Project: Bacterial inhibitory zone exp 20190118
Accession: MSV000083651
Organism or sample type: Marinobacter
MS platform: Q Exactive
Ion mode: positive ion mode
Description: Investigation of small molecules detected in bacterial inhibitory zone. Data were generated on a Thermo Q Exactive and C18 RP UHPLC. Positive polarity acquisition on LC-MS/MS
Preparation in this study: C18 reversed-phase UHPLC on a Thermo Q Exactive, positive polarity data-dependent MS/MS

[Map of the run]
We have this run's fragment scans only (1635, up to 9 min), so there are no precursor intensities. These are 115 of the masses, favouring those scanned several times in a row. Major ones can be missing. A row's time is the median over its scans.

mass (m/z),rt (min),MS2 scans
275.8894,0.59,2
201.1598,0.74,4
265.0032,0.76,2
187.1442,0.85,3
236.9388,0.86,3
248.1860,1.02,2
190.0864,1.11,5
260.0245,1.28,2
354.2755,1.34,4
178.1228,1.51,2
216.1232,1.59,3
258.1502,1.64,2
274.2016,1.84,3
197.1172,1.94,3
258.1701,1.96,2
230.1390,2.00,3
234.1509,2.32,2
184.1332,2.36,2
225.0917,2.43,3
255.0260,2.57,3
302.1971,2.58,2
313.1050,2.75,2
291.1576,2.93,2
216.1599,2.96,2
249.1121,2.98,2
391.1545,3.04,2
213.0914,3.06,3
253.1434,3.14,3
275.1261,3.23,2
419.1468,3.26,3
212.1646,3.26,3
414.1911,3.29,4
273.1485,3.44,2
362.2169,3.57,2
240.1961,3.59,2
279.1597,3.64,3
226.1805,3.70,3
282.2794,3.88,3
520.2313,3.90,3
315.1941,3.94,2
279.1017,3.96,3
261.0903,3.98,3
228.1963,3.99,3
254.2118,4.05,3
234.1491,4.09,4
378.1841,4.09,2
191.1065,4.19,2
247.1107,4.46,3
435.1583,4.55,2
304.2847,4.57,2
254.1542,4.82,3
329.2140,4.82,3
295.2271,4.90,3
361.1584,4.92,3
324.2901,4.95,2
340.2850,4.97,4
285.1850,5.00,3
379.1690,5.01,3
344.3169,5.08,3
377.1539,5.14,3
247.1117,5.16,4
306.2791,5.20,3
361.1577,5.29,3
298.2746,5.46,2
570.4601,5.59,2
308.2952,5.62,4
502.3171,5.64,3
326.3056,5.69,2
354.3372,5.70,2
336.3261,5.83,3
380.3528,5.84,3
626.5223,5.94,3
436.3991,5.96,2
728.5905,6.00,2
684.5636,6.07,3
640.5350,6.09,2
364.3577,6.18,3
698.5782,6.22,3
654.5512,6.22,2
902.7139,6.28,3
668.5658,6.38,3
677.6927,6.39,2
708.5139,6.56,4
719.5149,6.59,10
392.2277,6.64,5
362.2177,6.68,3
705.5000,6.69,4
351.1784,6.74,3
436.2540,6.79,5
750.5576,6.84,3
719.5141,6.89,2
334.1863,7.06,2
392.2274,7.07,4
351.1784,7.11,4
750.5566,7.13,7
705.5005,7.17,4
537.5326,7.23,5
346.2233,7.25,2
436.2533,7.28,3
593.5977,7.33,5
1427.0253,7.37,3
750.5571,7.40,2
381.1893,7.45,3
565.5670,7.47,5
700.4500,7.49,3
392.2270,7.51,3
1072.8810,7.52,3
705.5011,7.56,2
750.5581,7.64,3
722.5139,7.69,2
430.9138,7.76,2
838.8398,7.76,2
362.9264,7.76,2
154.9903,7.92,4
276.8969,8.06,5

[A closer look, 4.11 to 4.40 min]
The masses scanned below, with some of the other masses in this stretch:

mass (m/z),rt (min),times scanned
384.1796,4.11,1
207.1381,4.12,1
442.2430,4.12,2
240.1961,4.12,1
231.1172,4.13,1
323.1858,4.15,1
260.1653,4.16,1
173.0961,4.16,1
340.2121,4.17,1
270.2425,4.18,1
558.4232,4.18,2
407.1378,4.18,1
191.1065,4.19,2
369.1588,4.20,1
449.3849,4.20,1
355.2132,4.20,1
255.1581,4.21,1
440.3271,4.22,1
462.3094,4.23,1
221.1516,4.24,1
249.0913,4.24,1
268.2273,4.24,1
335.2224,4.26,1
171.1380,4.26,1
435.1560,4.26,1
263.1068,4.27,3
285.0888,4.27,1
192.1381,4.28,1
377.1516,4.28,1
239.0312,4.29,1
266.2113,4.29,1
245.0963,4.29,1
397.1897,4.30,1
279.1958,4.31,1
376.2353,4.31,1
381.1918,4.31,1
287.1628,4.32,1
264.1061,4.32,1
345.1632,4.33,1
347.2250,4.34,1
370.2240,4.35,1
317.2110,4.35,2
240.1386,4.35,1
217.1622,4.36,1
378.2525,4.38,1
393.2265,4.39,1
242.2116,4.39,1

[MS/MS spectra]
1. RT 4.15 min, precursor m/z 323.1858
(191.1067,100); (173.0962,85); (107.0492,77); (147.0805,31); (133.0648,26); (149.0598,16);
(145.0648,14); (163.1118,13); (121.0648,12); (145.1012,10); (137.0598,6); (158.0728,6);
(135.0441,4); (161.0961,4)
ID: C18H27O5+; most likely C18H26O5 as [M+H]+. No structure assigned. Confidence 0.78.
Assigned peaks:
  191.1067: C12H15O2+
  173.0962: C12H13O+
  163.1118: C11H15O+
  149.0598: C9H9O2+
  147.0805: C10H11O+
  145.1012: C11H13+
  145.0648: C10H9O+
  137.0598: C8H9O2+
  135.0441: C8H7O2+
  133.0648: C9H9O+
  121.0648: C8H9O+
  107.0492: C7H7O+

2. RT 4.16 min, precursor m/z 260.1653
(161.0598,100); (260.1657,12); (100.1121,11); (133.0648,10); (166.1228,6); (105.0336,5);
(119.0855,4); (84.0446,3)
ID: Best ion formula, uncertain: C16H22NO2+. Confidence 0.63.
Assigned peaks:
  260.1657: C16H22NO2+ (precursor)
  166.1228: C10H16NO+
  161.0598: C10H9O2+
  133.0648: C9H9O+
  119.0855: C9H11+
  105.0336: C7H5O+
  100.1121: C6H14N+

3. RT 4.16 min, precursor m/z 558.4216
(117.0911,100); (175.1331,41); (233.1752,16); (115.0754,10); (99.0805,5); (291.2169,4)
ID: [M+NH4]+ of C27H56O10; best candidate, uncertain: PPG (9), CC(O)COC(C)COC(C)COC(C)COC(C)COC(C)COC(C)COC(C)COC(C)CO. Confidence 0.67.
Assigned peaks:
  233.1752: C12H25O4+
  175.1331: C9H19O3+
  117.0911: C6H13O2+
  115.0754: C6H11O2+
  99.0805: C6H11O+
Structure candidates for C27H56O10 [M+NH4]+, most likely first:
  PPG (9), CC(O)COC(C)COC(C)COC(C)COC(C)COC(C)COC(C)COC(C)COC(C)CO (0.67)
  other (0.33)

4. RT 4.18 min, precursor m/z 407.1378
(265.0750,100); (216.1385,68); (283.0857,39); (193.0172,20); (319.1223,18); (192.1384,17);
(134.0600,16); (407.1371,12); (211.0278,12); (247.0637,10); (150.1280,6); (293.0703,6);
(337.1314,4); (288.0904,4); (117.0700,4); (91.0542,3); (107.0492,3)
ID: Small ions: 150.1280 C10H16N+. Candidate ion formulas, none certain: C18H23N4O5S+ 0.46. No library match.

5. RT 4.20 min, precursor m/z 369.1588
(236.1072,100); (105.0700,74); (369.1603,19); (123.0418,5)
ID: Best ion formula, uncertain: C24H21N2O2+. Confidence 0.54.
Assigned peaks:
  369.1603: C24H21N2O2+ (precursor)
  236.1072: C16H14NO+
  105.0700: C8H9+
Structure candidates for C24H20N2O2 [M+H]+, most likely first:
  O=C1c2ccccc2CN1Cc1cccc(CN2Cc3ccccc3C2=O)c1 (0.35)
  other (0.65)

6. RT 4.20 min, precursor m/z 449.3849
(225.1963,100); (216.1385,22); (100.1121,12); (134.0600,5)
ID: Possibly a dimer of the ion at 225.1963. Small ions: 100.1121 C6H14N+. Candidate ion formulas, none certain: C26H49N4O2+ 0.30. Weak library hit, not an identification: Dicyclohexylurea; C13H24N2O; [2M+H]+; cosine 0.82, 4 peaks.

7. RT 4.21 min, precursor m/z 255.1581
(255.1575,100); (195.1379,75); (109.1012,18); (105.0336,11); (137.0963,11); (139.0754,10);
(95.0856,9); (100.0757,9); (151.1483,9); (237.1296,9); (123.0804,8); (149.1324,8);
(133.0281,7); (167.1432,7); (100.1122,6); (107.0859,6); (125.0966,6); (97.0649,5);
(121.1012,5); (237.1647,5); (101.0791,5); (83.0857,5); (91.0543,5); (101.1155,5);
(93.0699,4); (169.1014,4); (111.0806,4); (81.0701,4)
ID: Mass differences fit C2H4O2 to 195.1379, C6H10O4 to 109.1012. Small ions: 151.1483 C11H19+, 149.1324 C11H17+, 137.0963 C9H13O+, 125.0966 C8H13O+, 121.1012 C9H13+, 111.0806 C7H11O+, 109.1012 C8H13+, 107.0859 C8H11+, 100.1122 C6H14N+, 97.0649 C6H9O+, 95.0856 C7H11+, 93.0699 C7H9+, 91.0543 C7H7+, 83.0857 C6H11+, 81.0701 C6H9+. No formula scored well. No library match.

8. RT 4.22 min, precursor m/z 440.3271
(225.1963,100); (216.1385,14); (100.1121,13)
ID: Best ion formula, uncertain: C27H42N3O2+. Confidence 0.54.
Assigned peaks:
  225.1963: C13H25N2O+
  216.1385: C14H18NO+
  100.1121: C6H14N+

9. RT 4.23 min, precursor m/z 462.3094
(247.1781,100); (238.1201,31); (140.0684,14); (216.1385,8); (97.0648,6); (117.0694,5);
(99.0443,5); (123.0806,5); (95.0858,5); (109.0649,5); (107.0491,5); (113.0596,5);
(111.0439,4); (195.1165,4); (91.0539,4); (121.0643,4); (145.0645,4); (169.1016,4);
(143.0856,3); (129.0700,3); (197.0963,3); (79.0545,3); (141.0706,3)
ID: Best ion formula, uncertain: C27H41N3NaO2+. Confidence 0.65.
Assigned peaks:
  247.1781: C13H24N2NaO+
  238.1201: C14H17NNaO+
  216.1385: C14H18NO+
  195.1165: C15H15+
  140.0684: C5H11NNaO2+
  123.0806: C8H11O+
  117.0694: C9H9+
  113.0596: C6H9O2+
  111.0439: C6H7O2+
  109.0649: C7H9O+
  107.0491: C7H7O+
  99.0443: C5H7O2+
  97.0648: C6H9O+
  95.0858: C7H11+

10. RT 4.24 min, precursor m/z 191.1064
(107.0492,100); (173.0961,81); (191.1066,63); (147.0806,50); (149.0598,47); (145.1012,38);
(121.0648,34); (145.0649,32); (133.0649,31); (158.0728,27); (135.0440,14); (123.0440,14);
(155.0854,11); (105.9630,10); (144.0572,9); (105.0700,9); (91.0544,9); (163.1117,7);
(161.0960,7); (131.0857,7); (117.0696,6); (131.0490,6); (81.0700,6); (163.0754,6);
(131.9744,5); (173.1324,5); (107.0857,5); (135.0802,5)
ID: Composition C12H15O2+; not identified further. Confidence 1.00.
Assigned peaks:
  191.1066: C12H15O2+ (precursor)
  173.0961: C12H13O+
  163.1117: C11H15O+
  163.0754: C10H11O2+
  161.0960: C11H13O+
  158.0728: C11H10O+•
  155.0854: C12H11+
  149.0598: C9H9O2+
  147.0806: C10H11O+
  145.1012: C11H13+
  145.0649: C10H9O+
  135.0802: C9H11O+
  135.0440: C8H7O2+
  133.0649: C9H9O+
  131.0857: C10H11+
  131.0490: C9H7O+
  123.0440: C7H7O2+
  121.0648: C8H9O+
  117.0696: C9H9+
  107.0857: C8H11+
  107.0492: C7H7O+
  105.0700: C8H9+
  91.0544: C7H7+
  81.0700: C6H9+

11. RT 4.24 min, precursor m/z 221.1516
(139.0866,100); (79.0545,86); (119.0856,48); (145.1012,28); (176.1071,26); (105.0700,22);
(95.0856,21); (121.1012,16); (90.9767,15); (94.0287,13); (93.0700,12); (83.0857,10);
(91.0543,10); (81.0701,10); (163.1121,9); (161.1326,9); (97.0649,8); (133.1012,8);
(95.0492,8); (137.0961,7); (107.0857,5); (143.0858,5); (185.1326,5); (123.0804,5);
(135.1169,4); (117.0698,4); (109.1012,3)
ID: Best ion formula, uncertain: C12H22NaO2+. The call may need more than this one scan. Confidence 0.71.
Assigned peaks:
  161.1326: C12H17+
  137.0961: C9H13O+
  135.1169: C10H15+
  133.1012: C10H13+
  123.0804: C8H11O+
  121.1012: C9H13+
  119.0856: C9H11+
  107.0857: C8H11+
  105.0700: C8H9+
  97.0649: C6H9O+
  95.0856: C7H11+
  95.0492: C6H7O+
  93.0700: C7H9+
  91.0543: C7H7+
  83.0857: C6H11+
  81.0701: C6H9+
  79.0545: C6H7+

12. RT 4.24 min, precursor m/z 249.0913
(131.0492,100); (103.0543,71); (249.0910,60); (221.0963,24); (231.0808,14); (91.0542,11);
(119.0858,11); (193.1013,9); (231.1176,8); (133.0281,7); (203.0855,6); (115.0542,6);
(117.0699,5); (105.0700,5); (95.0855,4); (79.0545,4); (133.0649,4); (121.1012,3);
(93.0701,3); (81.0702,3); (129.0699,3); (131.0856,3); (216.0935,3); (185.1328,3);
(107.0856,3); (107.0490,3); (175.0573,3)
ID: Composition C17H13O2+; not identified further. Confidence 1.00.
Assigned peaks:
  249.0910: C17H13O2+ (precursor)
  231.0808: C17H11O+
  221.0963: C16H13O+
  203.0855: C16H11+
  193.1013: C15H13+
  133.0281: C8H5O2+
  131.0492: C9H7O+
  117.0699: C9H9+
  115.0542: C9H7+
  103.0543: C8H7+
  91.0542: C7H7+
  79.0545: C6H7+

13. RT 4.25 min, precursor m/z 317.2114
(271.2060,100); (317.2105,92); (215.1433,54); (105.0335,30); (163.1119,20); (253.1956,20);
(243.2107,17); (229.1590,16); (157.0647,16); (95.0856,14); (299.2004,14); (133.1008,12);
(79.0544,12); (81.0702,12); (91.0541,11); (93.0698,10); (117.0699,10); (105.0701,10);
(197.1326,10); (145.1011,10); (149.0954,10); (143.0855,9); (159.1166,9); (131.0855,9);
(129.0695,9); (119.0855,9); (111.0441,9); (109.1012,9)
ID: Composition C20H29O3+; not identified further. Confidence 1.00.
Assigned peaks:
  317.2105: C20H29O3+ (precursor)
  299.2004: C20H27O2+
  271.2060: C19H27O+
  253.1956: C19H25+
  243.2107: C18H27+
  229.1590: C16H21O+
  215.1433: C15H19O+
  197.1326: C15H17+
  163.1119: C11H15O+
  159.1166: C12H15+
  157.0647: C11H9O+
  149.0954: C10H13O+
  145.1011: C11H13+
  143.0855: C11H11+
  133.1008: C10H13+
  131.0855: C10H11+
  129.0695: C10H9+
  119.0855: C9H11+
  117.0699: C9H9+
  111.0441: C6H7O2+
  109.1012: C8H13+
  105.0701: C8H9+
  105.0335: C7H5O+
  95.0856: C7H11+
  93.0698: C7H9+
  91.0541: C7H7+
  81.0702: C6H9+
  79.0544: C6H7+

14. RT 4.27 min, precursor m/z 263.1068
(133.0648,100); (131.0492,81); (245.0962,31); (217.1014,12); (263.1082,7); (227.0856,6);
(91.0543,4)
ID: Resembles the [M+H-H2O]+ spectrum of Enterolactone (O=C1OCC(Cc2cccc(O)c2)C1Cc1cccc(O)c1, m/z 281.1172); the precursor differs by -H2O. 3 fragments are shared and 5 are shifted. Ion formula C18H15O2+. The scaffold is a hypothesis.
Assigned peaks:
  263.1082: C18H15O2+ (precursor)
  245.0962: C18H13O+
  227.0856: C18H11+
  217.1014: C17H13+
  133.0648: C9H9O+
  131.0492: C9H7O+

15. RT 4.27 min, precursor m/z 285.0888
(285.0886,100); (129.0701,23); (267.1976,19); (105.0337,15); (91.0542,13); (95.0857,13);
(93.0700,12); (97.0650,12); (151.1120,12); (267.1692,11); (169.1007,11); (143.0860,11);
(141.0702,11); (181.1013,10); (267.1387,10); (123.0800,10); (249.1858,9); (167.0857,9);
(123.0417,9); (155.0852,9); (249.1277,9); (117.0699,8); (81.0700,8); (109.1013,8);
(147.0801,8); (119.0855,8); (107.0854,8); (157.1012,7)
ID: Composition C18H14NaO2+; not identified further. This ion alone may not settle the call.

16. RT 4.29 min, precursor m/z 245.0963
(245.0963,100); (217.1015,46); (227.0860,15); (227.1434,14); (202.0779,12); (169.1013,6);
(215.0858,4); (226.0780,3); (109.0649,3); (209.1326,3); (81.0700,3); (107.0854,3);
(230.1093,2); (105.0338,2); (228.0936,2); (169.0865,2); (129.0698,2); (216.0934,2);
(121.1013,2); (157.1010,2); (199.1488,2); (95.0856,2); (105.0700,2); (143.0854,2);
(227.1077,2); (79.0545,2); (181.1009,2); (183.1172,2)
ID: Composition C18H13O+; not identified further. Confidence 0.99.
Assigned peaks:
  245.0963: C18H13O+ (precursor)
  227.0860: C18H11+
  217.1015: C17H13+
  215.0858: C17H11+
  202.0779: C16H10+•
  129.0698: C10H9+
  105.0338: C7H5O+

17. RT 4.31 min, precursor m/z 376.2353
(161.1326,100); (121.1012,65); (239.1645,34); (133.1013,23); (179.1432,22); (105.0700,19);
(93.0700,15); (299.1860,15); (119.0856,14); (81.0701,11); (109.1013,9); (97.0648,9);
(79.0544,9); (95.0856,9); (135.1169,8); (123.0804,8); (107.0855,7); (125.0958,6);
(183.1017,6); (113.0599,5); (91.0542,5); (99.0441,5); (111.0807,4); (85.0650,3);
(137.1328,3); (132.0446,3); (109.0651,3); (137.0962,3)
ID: C18H34NO7+; most likely C18H30O7 as [M+NH4]+. No structure assigned. Confidence 0.99.
Assigned peaks:
  299.1860: C16H27O5+
  239.1645: C14H23O3+
  183.1017: C10H15O3+
  179.1432: C12H19O+
  161.1326: C12H17+
  135.1169: C10H15+
  133.1013: C10H13+
  125.0958: C8H13O+
  123.0804: C8H11O+
  121.1012: C9H13+
  119.0856: C9H11+
  113.0599: C6H9O2+
  111.0807: C7H11O+
  109.1013: C8H13+
  107.0855: C8H11+
  105.0700: C8H9+
  99.0441: C5H7O2+
  97.0648: C6H9O+
  95.0856: C7H11+
  93.0700: C7H9+
  91.0542: C7H7+
  81.0701: C6H9+
  79.0544: C6H7+

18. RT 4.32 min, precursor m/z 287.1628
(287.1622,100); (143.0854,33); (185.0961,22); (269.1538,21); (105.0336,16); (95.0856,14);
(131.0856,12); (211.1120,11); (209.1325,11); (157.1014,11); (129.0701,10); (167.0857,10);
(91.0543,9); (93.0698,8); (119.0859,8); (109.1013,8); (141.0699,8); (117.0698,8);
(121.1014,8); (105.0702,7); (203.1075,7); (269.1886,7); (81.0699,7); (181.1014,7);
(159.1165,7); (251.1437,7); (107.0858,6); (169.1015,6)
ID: Candidate ion formulas, none certain: C18H23O3+ 0.90. If C18H23O3+: fragment formulas: 269.1538 C18H21O2+, 251.1437 C18H19O+, 211.1120 C15H15O+, 209.1325 C16H17+, 203.1075 C13H15O2+, 185.0961 C13H13O+, 181.1014 C14H13+, 169.1015 C13H13+, 167.0857 C13H11+, 159.1165 C12H15+, 157.1014 C12H13+, 143.0854 C11H11+, 141.0699 C11H9+, 131.0856 C10H11+, 129.0701 C10H9+, 121.1014 C9H13+, 119.0859 C9H11+, 117.0698 C9H9+, 109.1013 C8H13+, 107.0858 C8H11+, 105.0702 C8H9+, 105.0336 C7H5O+, 95.0856 C7H11+, 93.0698 C7H9+, 91.0543 C7H7+, 81.0699 C6H9+. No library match. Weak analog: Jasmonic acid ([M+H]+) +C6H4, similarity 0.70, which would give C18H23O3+.

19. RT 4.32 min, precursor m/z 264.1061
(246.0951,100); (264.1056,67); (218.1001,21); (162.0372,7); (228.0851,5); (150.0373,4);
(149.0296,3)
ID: C14H18NO2S+; most likely C14H17NO2S as [M+H]+. No structure assigned. Confidence 1.00.
Assigned peaks:
  264.1056: C14H18NO2S+ (precursor)
  246.0951: C14H16NOS+
  228.0851: C14H14NS+
  218.1001: C13H16NS+
  162.0372: C9H8NS+
Structure candidates for C14H17NO2S [M+H]+, most likely first:
  7-(1,3-benzothiazol-2-yl)heptanoic acid, O=C(O)CCCCCCc1nc2ccccc2s1 (in silico) (0.22)
  other (0.78)

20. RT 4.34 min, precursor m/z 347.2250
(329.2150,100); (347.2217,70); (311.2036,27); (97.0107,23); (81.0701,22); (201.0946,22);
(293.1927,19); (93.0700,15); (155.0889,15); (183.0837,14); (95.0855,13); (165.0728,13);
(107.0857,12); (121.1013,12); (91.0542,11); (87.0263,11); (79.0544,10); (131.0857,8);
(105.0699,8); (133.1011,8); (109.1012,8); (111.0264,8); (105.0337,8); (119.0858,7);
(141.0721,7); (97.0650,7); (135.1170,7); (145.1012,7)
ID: Mass differences fit H2O to 329.2150, 2 H2O to 311.2036, 3 H2O to 293.1927. Candidate ion formulas, none certain: C18H35O4S+ 0.70. If right, neutral C18H34O4S, [M+H]+. If C18H35O4S+: peaks explained: 329.2150 C18H33O3S+, 311.2036 C18H31O2S+, 293.1927 C18H29OS+, 201.0946 C10H17O2S+, 183.0837 C10H15OS+, 165.0728 C10H13S+, 155.0889 C9H15S+, 145.1012 C11H13+, 135.1170 C10H15+, 133.1011 C10H13+, 131.0857 C10H11+, 121.1013 C9H13+, 119.0858 C9H11+, 111.0264 C6H7S+, 109.1012 C8H13+, 107.0857 C8H11+, 105.0699 C8H9+, 105.0337 C7H5O+, 97.0650 C6H9O+, 97.0107 C5H5S+, 95.0855 C7H11+, 93.0700 C7H9+, 91.0542 C7H7+, 87.0263 C4H7S+, 81.0701 C6H9+, 79.0544 C6H7+. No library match.

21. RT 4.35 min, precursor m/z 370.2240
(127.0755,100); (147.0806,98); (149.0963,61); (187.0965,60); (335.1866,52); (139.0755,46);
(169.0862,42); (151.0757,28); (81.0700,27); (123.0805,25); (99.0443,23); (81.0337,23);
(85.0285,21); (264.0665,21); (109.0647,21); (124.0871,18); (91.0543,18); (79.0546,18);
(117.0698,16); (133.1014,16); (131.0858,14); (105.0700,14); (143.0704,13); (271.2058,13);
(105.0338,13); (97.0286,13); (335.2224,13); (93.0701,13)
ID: Mass differences fit H2O + NH3 to 335.1866. Small ions: 149.0963 C10H13O+, 143.0704 C7H11O3+, 133.1014 C10H13+, 131.0858 C10H11+, 127.0755 C7H11O2+, 117.0698 C9H9+, 105.0700 C8H9+, 99.0443 C5H7O2+, 97.0286 C5H5O2+, 93.0701 C7H9+, 91.0543 C7H7+, 85.0285 C4H5O2+, 81.0700 C6H9+, 81.0337 C5H5O+, 79.0546 C6H7+. Possible markers: 91.0543 (benzyl or tropylium). Candidate ion formulas, none certain: C19H32NO6+ 0.31. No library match.

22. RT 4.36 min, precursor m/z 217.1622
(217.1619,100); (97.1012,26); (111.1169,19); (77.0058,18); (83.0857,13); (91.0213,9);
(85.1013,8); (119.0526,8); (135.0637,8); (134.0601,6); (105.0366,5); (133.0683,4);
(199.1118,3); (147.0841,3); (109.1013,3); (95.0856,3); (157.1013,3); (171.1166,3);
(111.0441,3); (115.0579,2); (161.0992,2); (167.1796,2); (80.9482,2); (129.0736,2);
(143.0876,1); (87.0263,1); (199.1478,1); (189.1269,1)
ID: C12H25OS+; most likely C12H24OS as [M+H]+. No structure assigned. Confidence 0.95.
Assigned peaks:
  217.1619: C12H25OS+ (precursor)
  167.1796: C12H23+
  161.0992: C8H17OS+
  147.0841: C7H15OS+
  133.0683: C6H13OS+
  129.0736: C7H13S+
  119.0526: C5H11OS+
  115.0579: C6H11S+
  111.1169: C8H15+
  109.1013: C8H13+
  105.0366: C4H9OS+
  97.1012: C7H13+
  95.0856: C7H11+
  91.0213: C3H7OS+
  87.0263: C4H7S+
  85.1013: C6H13+
  83.0857: C6H11+
  77.0058: C2H5OS+

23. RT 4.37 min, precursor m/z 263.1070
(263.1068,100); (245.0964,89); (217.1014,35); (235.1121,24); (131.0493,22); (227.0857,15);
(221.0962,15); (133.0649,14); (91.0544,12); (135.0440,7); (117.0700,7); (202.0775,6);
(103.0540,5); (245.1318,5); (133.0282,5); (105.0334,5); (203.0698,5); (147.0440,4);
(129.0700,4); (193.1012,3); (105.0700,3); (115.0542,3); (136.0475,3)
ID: Composition C18H15O2+; not identified further. Confidence 1.00.
Assigned peaks:
  263.1068: C18H15O2+ (precursor)
  245.0964: C18H13O+
  235.1121: C17H15O+
  227.0857: C18H11+
  221.0962: C16H13O+
  217.1014: C17H13+
  147.0440: C9H7O2+
  135.0440: C8H7O2+
  133.0649: C9H9O+
  133.0282: C8H5O2+
  131.0493: C9H7O+
  129.0700: C10H9+
  117.0700: C9H9+
  105.0334: C7H5O+
  103.0540: C8H7+
  91.0544: C7H7+

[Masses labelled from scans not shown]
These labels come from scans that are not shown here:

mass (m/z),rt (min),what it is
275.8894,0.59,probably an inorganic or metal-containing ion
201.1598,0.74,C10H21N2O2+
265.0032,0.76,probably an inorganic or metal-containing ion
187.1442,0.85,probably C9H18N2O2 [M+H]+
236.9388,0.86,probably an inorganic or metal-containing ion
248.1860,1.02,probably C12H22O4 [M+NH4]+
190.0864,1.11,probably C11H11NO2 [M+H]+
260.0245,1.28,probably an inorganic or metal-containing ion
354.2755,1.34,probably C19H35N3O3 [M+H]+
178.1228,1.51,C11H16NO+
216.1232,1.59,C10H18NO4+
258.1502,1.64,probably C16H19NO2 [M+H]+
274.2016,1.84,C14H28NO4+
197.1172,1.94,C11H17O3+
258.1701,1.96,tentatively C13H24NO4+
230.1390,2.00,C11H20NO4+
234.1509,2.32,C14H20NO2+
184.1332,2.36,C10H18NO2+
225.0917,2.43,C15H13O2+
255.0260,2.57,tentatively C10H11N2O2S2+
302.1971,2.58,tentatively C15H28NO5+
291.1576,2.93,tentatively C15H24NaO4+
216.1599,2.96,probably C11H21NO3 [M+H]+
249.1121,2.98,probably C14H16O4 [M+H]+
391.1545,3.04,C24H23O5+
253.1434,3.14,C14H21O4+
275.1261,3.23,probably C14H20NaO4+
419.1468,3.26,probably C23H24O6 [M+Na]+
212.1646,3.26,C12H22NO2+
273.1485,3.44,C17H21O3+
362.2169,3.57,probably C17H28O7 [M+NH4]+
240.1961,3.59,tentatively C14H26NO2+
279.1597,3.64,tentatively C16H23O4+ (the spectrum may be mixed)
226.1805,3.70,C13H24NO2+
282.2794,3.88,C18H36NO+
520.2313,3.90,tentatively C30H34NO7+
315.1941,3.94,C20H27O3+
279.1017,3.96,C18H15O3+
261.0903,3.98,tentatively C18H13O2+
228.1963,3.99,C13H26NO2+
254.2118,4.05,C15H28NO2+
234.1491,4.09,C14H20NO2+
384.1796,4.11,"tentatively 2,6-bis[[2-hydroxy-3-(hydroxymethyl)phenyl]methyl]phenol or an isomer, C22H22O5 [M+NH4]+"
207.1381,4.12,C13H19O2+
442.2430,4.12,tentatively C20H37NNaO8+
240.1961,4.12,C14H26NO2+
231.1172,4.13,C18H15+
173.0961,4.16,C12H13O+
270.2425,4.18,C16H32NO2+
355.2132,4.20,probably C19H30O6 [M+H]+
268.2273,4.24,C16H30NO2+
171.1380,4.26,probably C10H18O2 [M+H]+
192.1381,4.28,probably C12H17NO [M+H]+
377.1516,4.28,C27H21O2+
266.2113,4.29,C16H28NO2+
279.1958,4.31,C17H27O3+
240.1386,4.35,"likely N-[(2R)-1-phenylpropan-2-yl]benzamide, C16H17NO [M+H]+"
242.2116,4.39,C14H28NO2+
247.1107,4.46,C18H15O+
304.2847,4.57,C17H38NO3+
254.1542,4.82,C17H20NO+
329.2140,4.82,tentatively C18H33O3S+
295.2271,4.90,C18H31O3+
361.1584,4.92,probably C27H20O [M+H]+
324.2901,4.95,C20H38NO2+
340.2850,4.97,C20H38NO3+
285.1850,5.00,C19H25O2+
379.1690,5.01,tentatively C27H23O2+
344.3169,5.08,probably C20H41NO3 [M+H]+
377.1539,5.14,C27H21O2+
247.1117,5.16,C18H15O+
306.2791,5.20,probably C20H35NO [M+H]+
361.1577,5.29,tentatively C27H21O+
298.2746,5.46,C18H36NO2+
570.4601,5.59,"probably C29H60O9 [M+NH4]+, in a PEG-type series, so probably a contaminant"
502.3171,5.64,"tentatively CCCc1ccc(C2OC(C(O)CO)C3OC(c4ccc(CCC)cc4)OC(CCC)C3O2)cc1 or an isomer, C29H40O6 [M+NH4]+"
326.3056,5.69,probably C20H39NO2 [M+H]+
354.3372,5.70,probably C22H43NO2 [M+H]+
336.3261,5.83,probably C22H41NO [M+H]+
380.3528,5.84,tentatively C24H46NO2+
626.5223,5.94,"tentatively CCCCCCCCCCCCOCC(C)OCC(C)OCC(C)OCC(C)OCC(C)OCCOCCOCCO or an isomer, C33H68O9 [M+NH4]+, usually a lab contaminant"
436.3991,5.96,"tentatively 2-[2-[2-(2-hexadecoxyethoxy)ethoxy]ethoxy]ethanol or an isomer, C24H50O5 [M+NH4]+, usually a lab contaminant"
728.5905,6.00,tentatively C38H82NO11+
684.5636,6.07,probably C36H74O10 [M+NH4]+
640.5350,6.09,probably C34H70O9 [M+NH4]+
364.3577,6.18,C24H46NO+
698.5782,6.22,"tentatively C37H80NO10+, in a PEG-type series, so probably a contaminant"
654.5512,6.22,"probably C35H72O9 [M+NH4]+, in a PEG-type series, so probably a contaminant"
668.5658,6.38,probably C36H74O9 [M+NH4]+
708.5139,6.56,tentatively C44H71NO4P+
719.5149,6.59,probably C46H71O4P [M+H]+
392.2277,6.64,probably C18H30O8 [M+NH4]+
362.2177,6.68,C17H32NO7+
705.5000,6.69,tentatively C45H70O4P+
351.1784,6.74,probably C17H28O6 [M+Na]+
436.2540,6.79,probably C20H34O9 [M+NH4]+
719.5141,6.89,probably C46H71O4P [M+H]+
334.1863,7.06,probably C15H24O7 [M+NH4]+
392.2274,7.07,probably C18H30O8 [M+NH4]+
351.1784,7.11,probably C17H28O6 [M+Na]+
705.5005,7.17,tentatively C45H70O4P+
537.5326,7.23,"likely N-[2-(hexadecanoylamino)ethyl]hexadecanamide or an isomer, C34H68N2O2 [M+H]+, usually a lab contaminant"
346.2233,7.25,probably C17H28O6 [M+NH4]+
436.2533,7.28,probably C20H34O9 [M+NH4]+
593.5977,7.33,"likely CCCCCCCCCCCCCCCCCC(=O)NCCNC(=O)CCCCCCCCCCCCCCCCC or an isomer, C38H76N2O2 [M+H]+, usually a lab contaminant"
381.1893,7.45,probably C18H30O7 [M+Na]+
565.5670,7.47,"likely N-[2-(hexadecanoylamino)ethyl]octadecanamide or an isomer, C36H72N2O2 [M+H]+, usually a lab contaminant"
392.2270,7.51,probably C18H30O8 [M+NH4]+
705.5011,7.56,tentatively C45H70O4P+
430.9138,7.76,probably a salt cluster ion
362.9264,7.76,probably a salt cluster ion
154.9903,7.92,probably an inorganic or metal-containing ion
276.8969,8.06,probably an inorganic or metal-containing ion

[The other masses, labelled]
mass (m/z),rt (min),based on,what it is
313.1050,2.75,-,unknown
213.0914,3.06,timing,probably [M+H-2H2O]+ of the molecule that gives 249.1121 (C14H16O4)
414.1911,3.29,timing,probably [M+NH4]+ of the molecule that gives 419.1468 (C23H24O6)
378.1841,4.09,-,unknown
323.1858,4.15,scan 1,probably C18H26O5 [M+H]+
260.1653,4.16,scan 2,tentatively C16H22NO2+
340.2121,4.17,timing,probably [M+NH4]+ of the molecule that gives 323.1858 (C18H26O5)
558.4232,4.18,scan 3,"tentatively PPG (9), C27H56O10 [M+NH4]+, usually a lab contaminant"
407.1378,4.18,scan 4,unknown
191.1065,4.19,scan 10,C12H15O2+
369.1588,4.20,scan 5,tentatively C24H21N2O2+
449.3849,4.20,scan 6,unknown
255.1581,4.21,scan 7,unknown
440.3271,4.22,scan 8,tentatively C27H42N3O2+
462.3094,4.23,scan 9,tentatively C27H41N3NaO2+
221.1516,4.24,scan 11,tentatively C12H22NaO2+
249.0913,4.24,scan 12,C17H13O2+
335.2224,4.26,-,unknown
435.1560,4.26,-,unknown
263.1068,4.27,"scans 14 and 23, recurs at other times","C18H15O2+ (perhaps background, or a peak's tail)"
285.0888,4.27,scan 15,probably C18H14NaO2+
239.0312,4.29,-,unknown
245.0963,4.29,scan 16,C18H13O+
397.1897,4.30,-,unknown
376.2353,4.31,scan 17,probably C18H30O7 [M+NH4]+
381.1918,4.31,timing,probably [M+Na]+ of the molecule that gives 376.2353 (C18H30O7)
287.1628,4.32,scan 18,unknown
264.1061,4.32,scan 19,probably C14H17NO2S [M+H]+
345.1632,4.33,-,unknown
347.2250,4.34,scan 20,unknown
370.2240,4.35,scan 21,unknown
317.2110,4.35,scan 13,C20H29O3+
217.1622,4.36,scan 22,probably C12H24OS [M+H]+
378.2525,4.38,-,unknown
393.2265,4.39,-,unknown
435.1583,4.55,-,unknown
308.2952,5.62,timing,probably [M+H-H2O]+ of the molecule that gives 326.3056 (C20H39NO2)
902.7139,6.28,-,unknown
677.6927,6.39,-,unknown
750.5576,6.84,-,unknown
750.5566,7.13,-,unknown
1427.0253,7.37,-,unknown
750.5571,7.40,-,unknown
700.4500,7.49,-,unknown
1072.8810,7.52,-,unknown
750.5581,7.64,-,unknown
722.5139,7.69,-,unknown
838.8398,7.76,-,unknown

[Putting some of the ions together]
- At 2.98 min, 2 masses probably come from one molecule, C14H16O4: 249.1121 [M+H]+ and 213.0914 [M+H-2H2O]+.
- At 3.26 min, 2 masses probably come from one molecule, C23H24O6: 419.1468 [M+Na]+ and 414.1911 [M+NH4]+.
- At 4.15 min, 2 masses probably come from one molecule, C18H26O5: 323.1858 [M+H]+ and 340.2121 [M+NH4]+.
- At 4.31 min, 2 masses probably come from one molecule, C18H30O7: 376.2353 [M+NH4]+ and 381.1918 [M+Na]+.
- At 5.69 min, 2 masses probably come from one molecule, C20H39NO2: 326.3056 [M+H]+ and 308.2952 [M+H-H2O]+.